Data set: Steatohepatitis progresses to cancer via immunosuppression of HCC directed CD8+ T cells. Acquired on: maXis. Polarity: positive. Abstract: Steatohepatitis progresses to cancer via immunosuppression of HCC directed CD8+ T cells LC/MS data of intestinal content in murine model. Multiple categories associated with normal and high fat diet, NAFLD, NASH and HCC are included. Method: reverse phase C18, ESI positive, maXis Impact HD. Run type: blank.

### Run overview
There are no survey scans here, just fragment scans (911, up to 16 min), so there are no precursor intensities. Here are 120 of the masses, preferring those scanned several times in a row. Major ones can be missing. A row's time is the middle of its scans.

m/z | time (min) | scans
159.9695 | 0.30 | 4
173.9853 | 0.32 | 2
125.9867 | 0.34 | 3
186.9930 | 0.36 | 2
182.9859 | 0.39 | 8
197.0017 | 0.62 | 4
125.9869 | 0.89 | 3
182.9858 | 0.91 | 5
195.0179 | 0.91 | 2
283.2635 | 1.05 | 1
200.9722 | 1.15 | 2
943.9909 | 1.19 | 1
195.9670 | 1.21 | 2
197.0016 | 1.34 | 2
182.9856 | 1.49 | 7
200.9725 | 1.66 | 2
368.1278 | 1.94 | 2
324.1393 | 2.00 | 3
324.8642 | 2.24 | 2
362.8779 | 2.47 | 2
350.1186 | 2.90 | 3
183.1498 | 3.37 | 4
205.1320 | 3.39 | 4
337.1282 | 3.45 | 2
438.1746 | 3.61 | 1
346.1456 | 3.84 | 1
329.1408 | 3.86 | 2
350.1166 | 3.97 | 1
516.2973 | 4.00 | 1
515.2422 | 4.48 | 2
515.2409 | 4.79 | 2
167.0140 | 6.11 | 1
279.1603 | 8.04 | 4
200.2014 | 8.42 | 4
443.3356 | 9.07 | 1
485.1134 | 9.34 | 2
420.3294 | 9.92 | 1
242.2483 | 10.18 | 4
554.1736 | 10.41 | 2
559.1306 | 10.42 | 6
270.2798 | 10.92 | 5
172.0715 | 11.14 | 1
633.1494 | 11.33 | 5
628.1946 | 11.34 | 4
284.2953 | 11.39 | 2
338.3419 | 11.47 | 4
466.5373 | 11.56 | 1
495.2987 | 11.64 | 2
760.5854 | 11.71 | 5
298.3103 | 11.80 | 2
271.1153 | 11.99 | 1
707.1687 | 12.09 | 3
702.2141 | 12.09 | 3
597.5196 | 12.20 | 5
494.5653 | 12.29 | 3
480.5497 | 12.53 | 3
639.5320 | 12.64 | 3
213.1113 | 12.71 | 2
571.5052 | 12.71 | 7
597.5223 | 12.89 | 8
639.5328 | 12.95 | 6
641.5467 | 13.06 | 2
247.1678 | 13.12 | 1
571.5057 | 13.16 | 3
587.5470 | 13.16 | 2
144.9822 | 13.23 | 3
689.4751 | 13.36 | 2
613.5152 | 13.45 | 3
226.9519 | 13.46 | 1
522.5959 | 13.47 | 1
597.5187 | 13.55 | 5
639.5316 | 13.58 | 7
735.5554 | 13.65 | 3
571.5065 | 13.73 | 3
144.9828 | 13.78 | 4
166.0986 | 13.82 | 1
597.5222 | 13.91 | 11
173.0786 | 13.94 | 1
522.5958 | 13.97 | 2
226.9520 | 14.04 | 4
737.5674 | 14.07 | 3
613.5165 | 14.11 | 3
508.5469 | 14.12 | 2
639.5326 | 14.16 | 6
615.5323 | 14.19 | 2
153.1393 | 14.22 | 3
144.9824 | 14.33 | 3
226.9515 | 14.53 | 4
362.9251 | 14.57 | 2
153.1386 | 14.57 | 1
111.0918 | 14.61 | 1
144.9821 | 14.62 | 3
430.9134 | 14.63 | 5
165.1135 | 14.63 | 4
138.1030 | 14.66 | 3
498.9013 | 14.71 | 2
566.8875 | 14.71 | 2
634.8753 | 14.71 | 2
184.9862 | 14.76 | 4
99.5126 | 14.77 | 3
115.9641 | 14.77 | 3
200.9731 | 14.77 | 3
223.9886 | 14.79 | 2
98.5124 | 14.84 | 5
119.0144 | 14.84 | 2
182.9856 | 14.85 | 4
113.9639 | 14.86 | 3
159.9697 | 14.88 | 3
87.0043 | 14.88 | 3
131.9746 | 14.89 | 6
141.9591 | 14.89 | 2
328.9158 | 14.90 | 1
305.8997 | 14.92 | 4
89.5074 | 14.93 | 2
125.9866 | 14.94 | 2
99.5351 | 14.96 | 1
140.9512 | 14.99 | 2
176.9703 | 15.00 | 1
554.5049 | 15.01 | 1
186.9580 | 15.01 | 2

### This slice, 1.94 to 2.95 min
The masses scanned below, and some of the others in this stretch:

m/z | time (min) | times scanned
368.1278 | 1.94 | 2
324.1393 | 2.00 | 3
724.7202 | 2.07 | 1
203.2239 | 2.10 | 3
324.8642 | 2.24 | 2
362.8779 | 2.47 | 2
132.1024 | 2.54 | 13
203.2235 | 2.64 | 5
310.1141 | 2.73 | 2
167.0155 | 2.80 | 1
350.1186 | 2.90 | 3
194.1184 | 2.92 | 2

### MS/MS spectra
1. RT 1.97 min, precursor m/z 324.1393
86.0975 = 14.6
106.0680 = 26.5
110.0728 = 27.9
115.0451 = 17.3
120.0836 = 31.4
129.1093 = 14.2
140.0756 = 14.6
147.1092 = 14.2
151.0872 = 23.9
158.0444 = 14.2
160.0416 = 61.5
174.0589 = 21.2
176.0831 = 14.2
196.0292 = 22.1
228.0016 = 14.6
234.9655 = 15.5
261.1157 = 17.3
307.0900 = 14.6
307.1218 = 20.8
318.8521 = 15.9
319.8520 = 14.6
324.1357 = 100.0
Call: Tentative composition C15H22N3O3S+. This scan alone may not settle the call. Estimated probability 0.70.
Structure candidates for C15H21N3O3S [M+H]+, most likely first:
- CC1(C)SC(CNC(=O)C(N)c2ccccc2)NC1C(=O)O: 0.24
- CC1(C)CNC(C(NC(=O)C(N)c2ccccc2)C(=O)O)S1 (in silico): 0.03
- not listed: 0.73
Fragment ions:
- 86.0975 = C5H12N+
- 106.0680 = C4H12NS+
- 120.0836 = C5H14NS+
- 151.0872 = C8H11N2O+
- 160.0416 = C6H10NO2S+
- 174.0589 = C7H12NO2S+
- 324.1357 = C15H22N3O3S+ (precursor)

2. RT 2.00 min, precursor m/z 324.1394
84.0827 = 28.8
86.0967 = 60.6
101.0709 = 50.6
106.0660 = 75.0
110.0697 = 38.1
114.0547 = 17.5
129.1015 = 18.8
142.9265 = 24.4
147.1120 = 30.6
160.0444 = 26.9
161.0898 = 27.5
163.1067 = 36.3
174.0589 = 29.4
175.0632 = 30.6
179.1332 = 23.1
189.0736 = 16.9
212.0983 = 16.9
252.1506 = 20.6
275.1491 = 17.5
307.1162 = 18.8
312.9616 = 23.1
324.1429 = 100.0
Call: Fragments with one fitting formula: 101.0709 C4H9N2O+, 86.0967 C5H12N+.

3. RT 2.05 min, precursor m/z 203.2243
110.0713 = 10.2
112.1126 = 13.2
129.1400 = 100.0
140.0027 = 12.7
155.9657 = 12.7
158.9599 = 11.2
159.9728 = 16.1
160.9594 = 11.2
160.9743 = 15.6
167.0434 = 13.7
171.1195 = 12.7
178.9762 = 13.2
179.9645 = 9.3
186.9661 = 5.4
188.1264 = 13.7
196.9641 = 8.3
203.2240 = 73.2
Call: Fragments with one fitting formula: 129.1400 C7H17N2+.

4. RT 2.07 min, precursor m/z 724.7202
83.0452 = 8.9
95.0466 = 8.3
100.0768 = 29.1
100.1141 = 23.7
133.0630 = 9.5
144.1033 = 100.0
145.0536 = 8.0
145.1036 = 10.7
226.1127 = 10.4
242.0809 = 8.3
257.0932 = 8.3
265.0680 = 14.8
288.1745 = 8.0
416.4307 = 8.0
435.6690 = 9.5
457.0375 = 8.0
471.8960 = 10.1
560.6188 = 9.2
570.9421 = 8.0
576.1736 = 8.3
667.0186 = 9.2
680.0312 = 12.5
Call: Ranked ion formulas (unconfirmed): C46H94NO4+, score 0.56. Assuming C46H94NO4+: fragments: 560.6188 C39H78N+, 133.0630 C9H9O+.

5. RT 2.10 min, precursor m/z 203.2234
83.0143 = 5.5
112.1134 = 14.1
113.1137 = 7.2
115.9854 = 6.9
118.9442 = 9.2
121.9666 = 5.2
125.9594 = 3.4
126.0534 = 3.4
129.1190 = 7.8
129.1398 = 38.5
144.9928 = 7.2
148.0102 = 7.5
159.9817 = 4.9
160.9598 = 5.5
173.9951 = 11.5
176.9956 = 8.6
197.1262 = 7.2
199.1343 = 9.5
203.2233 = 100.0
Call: [M+H]+ of C10H26N4; a weak lead is Spermine, NCCCNCCCCNCCCN or something close to it.

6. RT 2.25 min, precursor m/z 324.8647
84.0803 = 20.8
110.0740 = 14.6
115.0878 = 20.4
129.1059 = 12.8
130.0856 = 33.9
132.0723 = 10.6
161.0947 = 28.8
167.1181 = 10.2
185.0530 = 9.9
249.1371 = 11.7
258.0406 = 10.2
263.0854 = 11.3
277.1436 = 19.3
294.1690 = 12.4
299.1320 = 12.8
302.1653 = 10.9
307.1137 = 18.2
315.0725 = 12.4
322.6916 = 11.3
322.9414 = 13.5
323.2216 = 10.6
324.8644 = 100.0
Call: Fragments with one fitting formula: 115.0878 C5H11N2O+, 84.0803 C5H10N+.

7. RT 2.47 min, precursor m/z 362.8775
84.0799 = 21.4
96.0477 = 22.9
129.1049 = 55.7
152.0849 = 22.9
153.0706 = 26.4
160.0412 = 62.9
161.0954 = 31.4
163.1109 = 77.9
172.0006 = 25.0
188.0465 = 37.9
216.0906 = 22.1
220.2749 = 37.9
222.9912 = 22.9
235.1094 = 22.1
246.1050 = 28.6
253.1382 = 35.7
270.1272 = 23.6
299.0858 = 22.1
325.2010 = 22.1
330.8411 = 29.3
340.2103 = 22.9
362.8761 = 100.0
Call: Fragments with one fitting formula: 84.0799 C5H10N+.

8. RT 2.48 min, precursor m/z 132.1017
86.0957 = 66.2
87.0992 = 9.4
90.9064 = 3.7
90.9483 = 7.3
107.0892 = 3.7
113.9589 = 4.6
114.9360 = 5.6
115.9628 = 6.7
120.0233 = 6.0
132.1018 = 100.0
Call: Likely formula C6H13NO2 ([M+H]+, ion C6H14NO2+). This scan alone may not settle the call. Estimated probability 0.93.
Structure candidates for C6H13NO2 [M+H]+, most likely first:
- Leucine, CC(C)CC(N)C(=O)O: 0.47
- Isoleucine, CCC(C)C(N)C(=O)O: 0.06
- not listed: 0.47
Fragment ions:
- 86.0957 = C5H12N+ (CH2O2 lost)
- 132.1018 = C6H14NO2+ (precursor)

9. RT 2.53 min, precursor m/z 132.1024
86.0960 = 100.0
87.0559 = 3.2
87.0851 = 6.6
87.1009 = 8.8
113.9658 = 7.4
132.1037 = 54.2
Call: Ranked ion formulas (unconfirmed): C6H14NO2+, score 0.22. Neutral losses: CH2O2 to 86.0960. Fragments with one fitting formula: 86.0960 C5H12N+.

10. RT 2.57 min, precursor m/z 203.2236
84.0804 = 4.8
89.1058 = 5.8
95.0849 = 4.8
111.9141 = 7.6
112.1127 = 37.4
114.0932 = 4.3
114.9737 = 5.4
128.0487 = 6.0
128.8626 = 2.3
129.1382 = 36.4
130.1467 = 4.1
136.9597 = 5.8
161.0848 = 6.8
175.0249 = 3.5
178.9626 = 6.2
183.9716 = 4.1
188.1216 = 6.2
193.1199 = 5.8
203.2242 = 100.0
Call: Tentative composition C10H27N4+.

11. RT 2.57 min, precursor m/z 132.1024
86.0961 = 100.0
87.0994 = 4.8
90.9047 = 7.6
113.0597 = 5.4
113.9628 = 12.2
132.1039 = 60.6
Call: Ranked ion formulas (unconfirmed): C6H14NO2+, score 0.19. Neutral losses: CH2O2 to 86.0961. Fragments with one fitting formula: 86.0961 C5H12N+.

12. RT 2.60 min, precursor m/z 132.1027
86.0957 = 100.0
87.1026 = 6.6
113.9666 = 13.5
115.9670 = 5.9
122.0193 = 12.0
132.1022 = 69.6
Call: [M+H]+ of C6H13NO2; a weak lead is Leucine, CC(C)CC(N)C(=O)O or something close to it. Estimated probability 0.60. Class: Carboxylic acids and derivatives.
Fragment ions:
- 86.0957 = C5H12N+ (CH2O2 lost)
- 132.1022 = C6H14NO2+ (precursor)

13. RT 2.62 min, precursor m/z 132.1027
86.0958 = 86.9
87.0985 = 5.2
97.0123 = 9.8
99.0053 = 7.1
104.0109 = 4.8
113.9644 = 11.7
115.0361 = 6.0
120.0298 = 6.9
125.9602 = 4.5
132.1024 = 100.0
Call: [M+H]+ of C6H13NO2; a weak lead is Leucine, CC(C)CC(N)C(=O)O or something close to it. Estimated probability 0.56. Class: Carboxylic acids and derivatives. This scan alone may not settle the call.
Fragment ions:
- 86.0958 = C5H12N+ (CH2O2 lost)
- 132.1024 = C6H14NO2+ (precursor)

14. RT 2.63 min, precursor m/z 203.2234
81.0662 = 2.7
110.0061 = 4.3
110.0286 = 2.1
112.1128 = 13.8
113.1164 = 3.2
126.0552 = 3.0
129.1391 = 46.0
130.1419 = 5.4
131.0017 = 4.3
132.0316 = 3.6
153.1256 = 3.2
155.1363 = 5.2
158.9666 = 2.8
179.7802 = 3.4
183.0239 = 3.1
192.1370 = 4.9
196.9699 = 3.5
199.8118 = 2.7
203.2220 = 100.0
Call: Likely formula C10H26N4 ([M+H]+, ion C10H27N4+). This scan alone may not settle the call. Estimated probability 0.87.
Fragment ions:
- 129.1391 = C7H17N2+ (C3H10N2 lost)
- 203.2220 = C10H27N4+ (precursor)

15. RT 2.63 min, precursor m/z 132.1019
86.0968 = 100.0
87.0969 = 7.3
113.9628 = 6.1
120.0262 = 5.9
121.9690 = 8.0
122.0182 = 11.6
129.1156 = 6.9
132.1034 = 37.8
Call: [M+H]+ of C6H13NO2; a weak lead is Leucine, CC(C)CC(N)C(=O)O or something close to it. This scan alone may not settle the call. Estimated probability 0.56.
Fragment ions:
- 86.0968 = C5H12N+ (CH2O2 lost)
- 132.1034 = C6H14NO2+ (precursor)

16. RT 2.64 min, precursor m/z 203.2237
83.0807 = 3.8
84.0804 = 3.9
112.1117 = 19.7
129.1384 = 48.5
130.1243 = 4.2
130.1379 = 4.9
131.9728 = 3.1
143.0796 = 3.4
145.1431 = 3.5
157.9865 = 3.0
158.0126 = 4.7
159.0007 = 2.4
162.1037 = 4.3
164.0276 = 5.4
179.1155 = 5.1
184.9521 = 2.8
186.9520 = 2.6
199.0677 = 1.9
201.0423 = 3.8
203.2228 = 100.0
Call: [M+H]+ of C10H26N4; probably Spermine, NCCCNCCCCNCCCN or a near isomer. Estimated probability 0.86.
Structure candidates for C10H26N4 [M+H]+, most likely first:
- Spermine, NCCCNCCCCNCCCN: 0.43
- not listed: 0.57
Fragment ions:
- 84.0804 = C5H10N+
- 129.1384 = C7H17N2+ (C3H10N2 lost)
- 145.1431 = C6H17N4+ (C4H10 lost)
- 203.2228 = C10H27N4+ (precursor)

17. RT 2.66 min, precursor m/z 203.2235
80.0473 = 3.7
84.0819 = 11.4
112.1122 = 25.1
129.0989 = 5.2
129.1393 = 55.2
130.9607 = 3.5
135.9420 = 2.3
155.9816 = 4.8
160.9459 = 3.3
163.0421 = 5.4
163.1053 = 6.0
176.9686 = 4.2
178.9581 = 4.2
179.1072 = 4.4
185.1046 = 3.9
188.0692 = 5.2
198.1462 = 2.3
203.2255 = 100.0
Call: Fragments with one fitting formula: 129.1393 C7H17N2+.

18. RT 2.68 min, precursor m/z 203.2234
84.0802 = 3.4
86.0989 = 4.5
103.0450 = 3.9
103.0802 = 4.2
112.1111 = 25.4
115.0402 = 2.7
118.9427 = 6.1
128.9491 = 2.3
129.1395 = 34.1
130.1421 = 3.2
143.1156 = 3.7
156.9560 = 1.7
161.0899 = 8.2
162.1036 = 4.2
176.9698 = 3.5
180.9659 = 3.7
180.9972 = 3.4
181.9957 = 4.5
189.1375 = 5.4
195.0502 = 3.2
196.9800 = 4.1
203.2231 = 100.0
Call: Likely formula C10H26N4 ([M+H]+, ion C10H27N4+).

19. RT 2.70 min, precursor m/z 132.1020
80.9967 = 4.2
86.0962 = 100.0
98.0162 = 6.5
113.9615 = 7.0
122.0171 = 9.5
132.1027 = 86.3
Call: [M+H]+ of C6H13NO2; a weak lead is Leucine, CC(C)CC(N)C(=O)O or something close to it. Estimated probability 0.60. Class: Carboxylic acids and derivatives.
Fragment ions:
- 86.0962 = C5H12N+ (CH2O2 lost)
- 132.1027 = C6H14NO2+ (precursor)

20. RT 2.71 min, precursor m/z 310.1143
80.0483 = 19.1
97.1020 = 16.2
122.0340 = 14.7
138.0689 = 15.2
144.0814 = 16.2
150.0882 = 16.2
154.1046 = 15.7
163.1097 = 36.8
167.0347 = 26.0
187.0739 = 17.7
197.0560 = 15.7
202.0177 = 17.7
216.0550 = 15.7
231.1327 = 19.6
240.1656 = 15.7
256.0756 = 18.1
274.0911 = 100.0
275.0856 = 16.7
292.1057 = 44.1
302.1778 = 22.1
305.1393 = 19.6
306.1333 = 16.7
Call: Neutral losses: H2O to 292.1057, 2 H2O to 274.0911. Fragments with one fitting formula: 97.1020 C7H13+.

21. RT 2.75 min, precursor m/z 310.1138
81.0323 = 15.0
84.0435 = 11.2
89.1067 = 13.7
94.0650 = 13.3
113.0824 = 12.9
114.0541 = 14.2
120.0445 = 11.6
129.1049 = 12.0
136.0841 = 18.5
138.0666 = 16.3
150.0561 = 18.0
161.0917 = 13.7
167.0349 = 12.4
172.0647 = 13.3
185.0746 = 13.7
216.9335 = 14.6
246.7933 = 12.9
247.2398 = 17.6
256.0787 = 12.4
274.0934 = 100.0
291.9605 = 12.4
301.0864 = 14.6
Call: Ranked ion formulas (unconfirmed): C12H16N5O5+, score 0.13. Neutral losses: 2 H2O to 274.0934. Fragments with one fitting formula: 89.1067 C4H13N2+.

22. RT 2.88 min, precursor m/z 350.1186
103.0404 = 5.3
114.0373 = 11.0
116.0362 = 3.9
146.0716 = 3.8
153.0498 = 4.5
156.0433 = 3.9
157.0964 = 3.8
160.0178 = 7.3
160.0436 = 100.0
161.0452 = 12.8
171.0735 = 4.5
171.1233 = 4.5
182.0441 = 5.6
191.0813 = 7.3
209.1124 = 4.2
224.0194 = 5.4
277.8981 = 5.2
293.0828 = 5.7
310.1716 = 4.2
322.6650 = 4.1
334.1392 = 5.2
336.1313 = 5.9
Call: [M+H]+ of C16H19N3O4S; a weak lead is Ampicillin, CC1(C)SC2C(NC(=O)C(N)c3ccccc3)C(=O)N2C1C(=O)O or something close to it. Estimated probability 0.52.
Structure candidates for C16H19N3O4S [M+H]+, most likely first:
- Ampicillin, CC1(C)SC2C(NC(=O)C(N)c3ccccc3)C(=O)N2C1C(=O)O: 0.32
- not listed: 0.68
Fragment ions:
- 103.0404 = C4H7O3+
- 114.0373 = C5H8NS+
- 153.0498 = C7H9N2S+
- 160.0436 = C6H10NO2S+
- 182.0441 = C8H8NO4+
- 191.0813 = C10H11N2O2+
- 209.1124 = C11H17N2S+
- 293.0828 = C15H17O4S+ (CH3N3 lost)

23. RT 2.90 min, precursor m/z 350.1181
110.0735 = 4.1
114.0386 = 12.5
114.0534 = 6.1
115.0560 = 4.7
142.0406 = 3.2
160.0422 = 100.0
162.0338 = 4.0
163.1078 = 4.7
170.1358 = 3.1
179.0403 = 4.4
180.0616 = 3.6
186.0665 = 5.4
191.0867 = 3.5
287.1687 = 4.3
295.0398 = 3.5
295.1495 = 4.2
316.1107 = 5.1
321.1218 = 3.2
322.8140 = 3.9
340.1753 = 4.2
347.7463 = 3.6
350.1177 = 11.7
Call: [M+H]+ of C16H19N3O4S; a weak lead is Ampicillin, CC1(C)SC2C(NC(=O)C(N)c3ccccc3)C(=O)N2C1C(=O)O or something close to it. Estimated probability 0.65.
Structure candidates for C16H19N3O4S [M+H]+, most likely first:
- Ampicillin, CC1(C)SC2C(NC(=O)C(N)c3ccccc3)C(=O)N2C1C(=O)O: 0.32
- not listed: 0.68
Fragment ions:
- 114.0386 = C5H8NS+
- 114.0534 = C5H8NO2+
- 115.0560 = C6H11S+
- 160.0422 = C6H10NO2S+
- 163.1078 = C6H15N2O3+
- 186.0665 = C10H8N3O+
- 350.1177 = C16H20N3O4S+ (precursor)

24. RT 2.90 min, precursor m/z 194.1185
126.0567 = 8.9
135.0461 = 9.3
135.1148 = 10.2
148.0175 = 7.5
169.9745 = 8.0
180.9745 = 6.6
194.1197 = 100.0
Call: Tentative composition C11H16NO2+. This scan alone may not settle the call.

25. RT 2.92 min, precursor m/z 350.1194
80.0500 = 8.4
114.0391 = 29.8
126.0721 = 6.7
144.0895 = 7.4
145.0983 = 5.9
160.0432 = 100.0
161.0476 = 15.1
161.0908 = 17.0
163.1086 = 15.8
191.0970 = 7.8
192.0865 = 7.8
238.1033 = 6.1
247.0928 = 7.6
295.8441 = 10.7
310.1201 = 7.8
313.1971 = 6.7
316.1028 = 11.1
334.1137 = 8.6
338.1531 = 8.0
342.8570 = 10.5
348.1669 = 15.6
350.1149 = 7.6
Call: Likely formula C16H19N3O4S ([M+H]+, ion C16H20N3O4S+). This scan alone may not settle the call. Estimated probability 0.79.
Structure candidates for C16H19N3O4S [M+H]+, most likely first:
- Ampicillin, CC1(C)SC2C(NC(=O)C(N)c3ccccc3)C(=O)N2C1C(=O)O: 0.23
- not listed: 0.77
Fragment ions:
- 80.0500 = C5H6N+
- 145.0983 = C6H13N2O2+
- 160.0432 = C6H10NO2S+
- 161.0908 = C6H13N2O3+
- 163.1086 = C6H15N2O3+
- 350.1149 = C16H20N3O4S+ (precursor)

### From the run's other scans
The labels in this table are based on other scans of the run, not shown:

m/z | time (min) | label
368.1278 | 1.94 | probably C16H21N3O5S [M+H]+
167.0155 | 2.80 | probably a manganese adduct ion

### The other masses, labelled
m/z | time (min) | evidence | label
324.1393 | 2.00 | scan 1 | tentatively C15H22N3O3S+
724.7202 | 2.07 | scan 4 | not assigned
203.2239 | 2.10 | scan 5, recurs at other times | tentatively Spermine or an isomer, C10H26N4 [M+H]+ (perhaps background, or a peak's tail)
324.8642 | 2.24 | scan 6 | not assigned
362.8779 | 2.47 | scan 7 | not assigned
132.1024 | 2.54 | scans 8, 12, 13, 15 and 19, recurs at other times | tentatively Leucine or an isomer, C6H13NO2 [M+H]+ (perhaps background, or a peak's tail)
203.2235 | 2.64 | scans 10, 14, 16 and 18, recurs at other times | likely Spermine or an isomer, C10H26N4 [M+H]+ (perhaps background, or a peak's tail)
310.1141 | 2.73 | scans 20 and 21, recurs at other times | not assigned (perhaps background, or a peak's tail)
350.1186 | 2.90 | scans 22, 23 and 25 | tentatively Ampicillin or an isomer, C16H19N3O4S [M+H]+
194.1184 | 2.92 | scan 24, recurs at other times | tentatively C11H16NO2+ (perhaps background, or a peak's tail)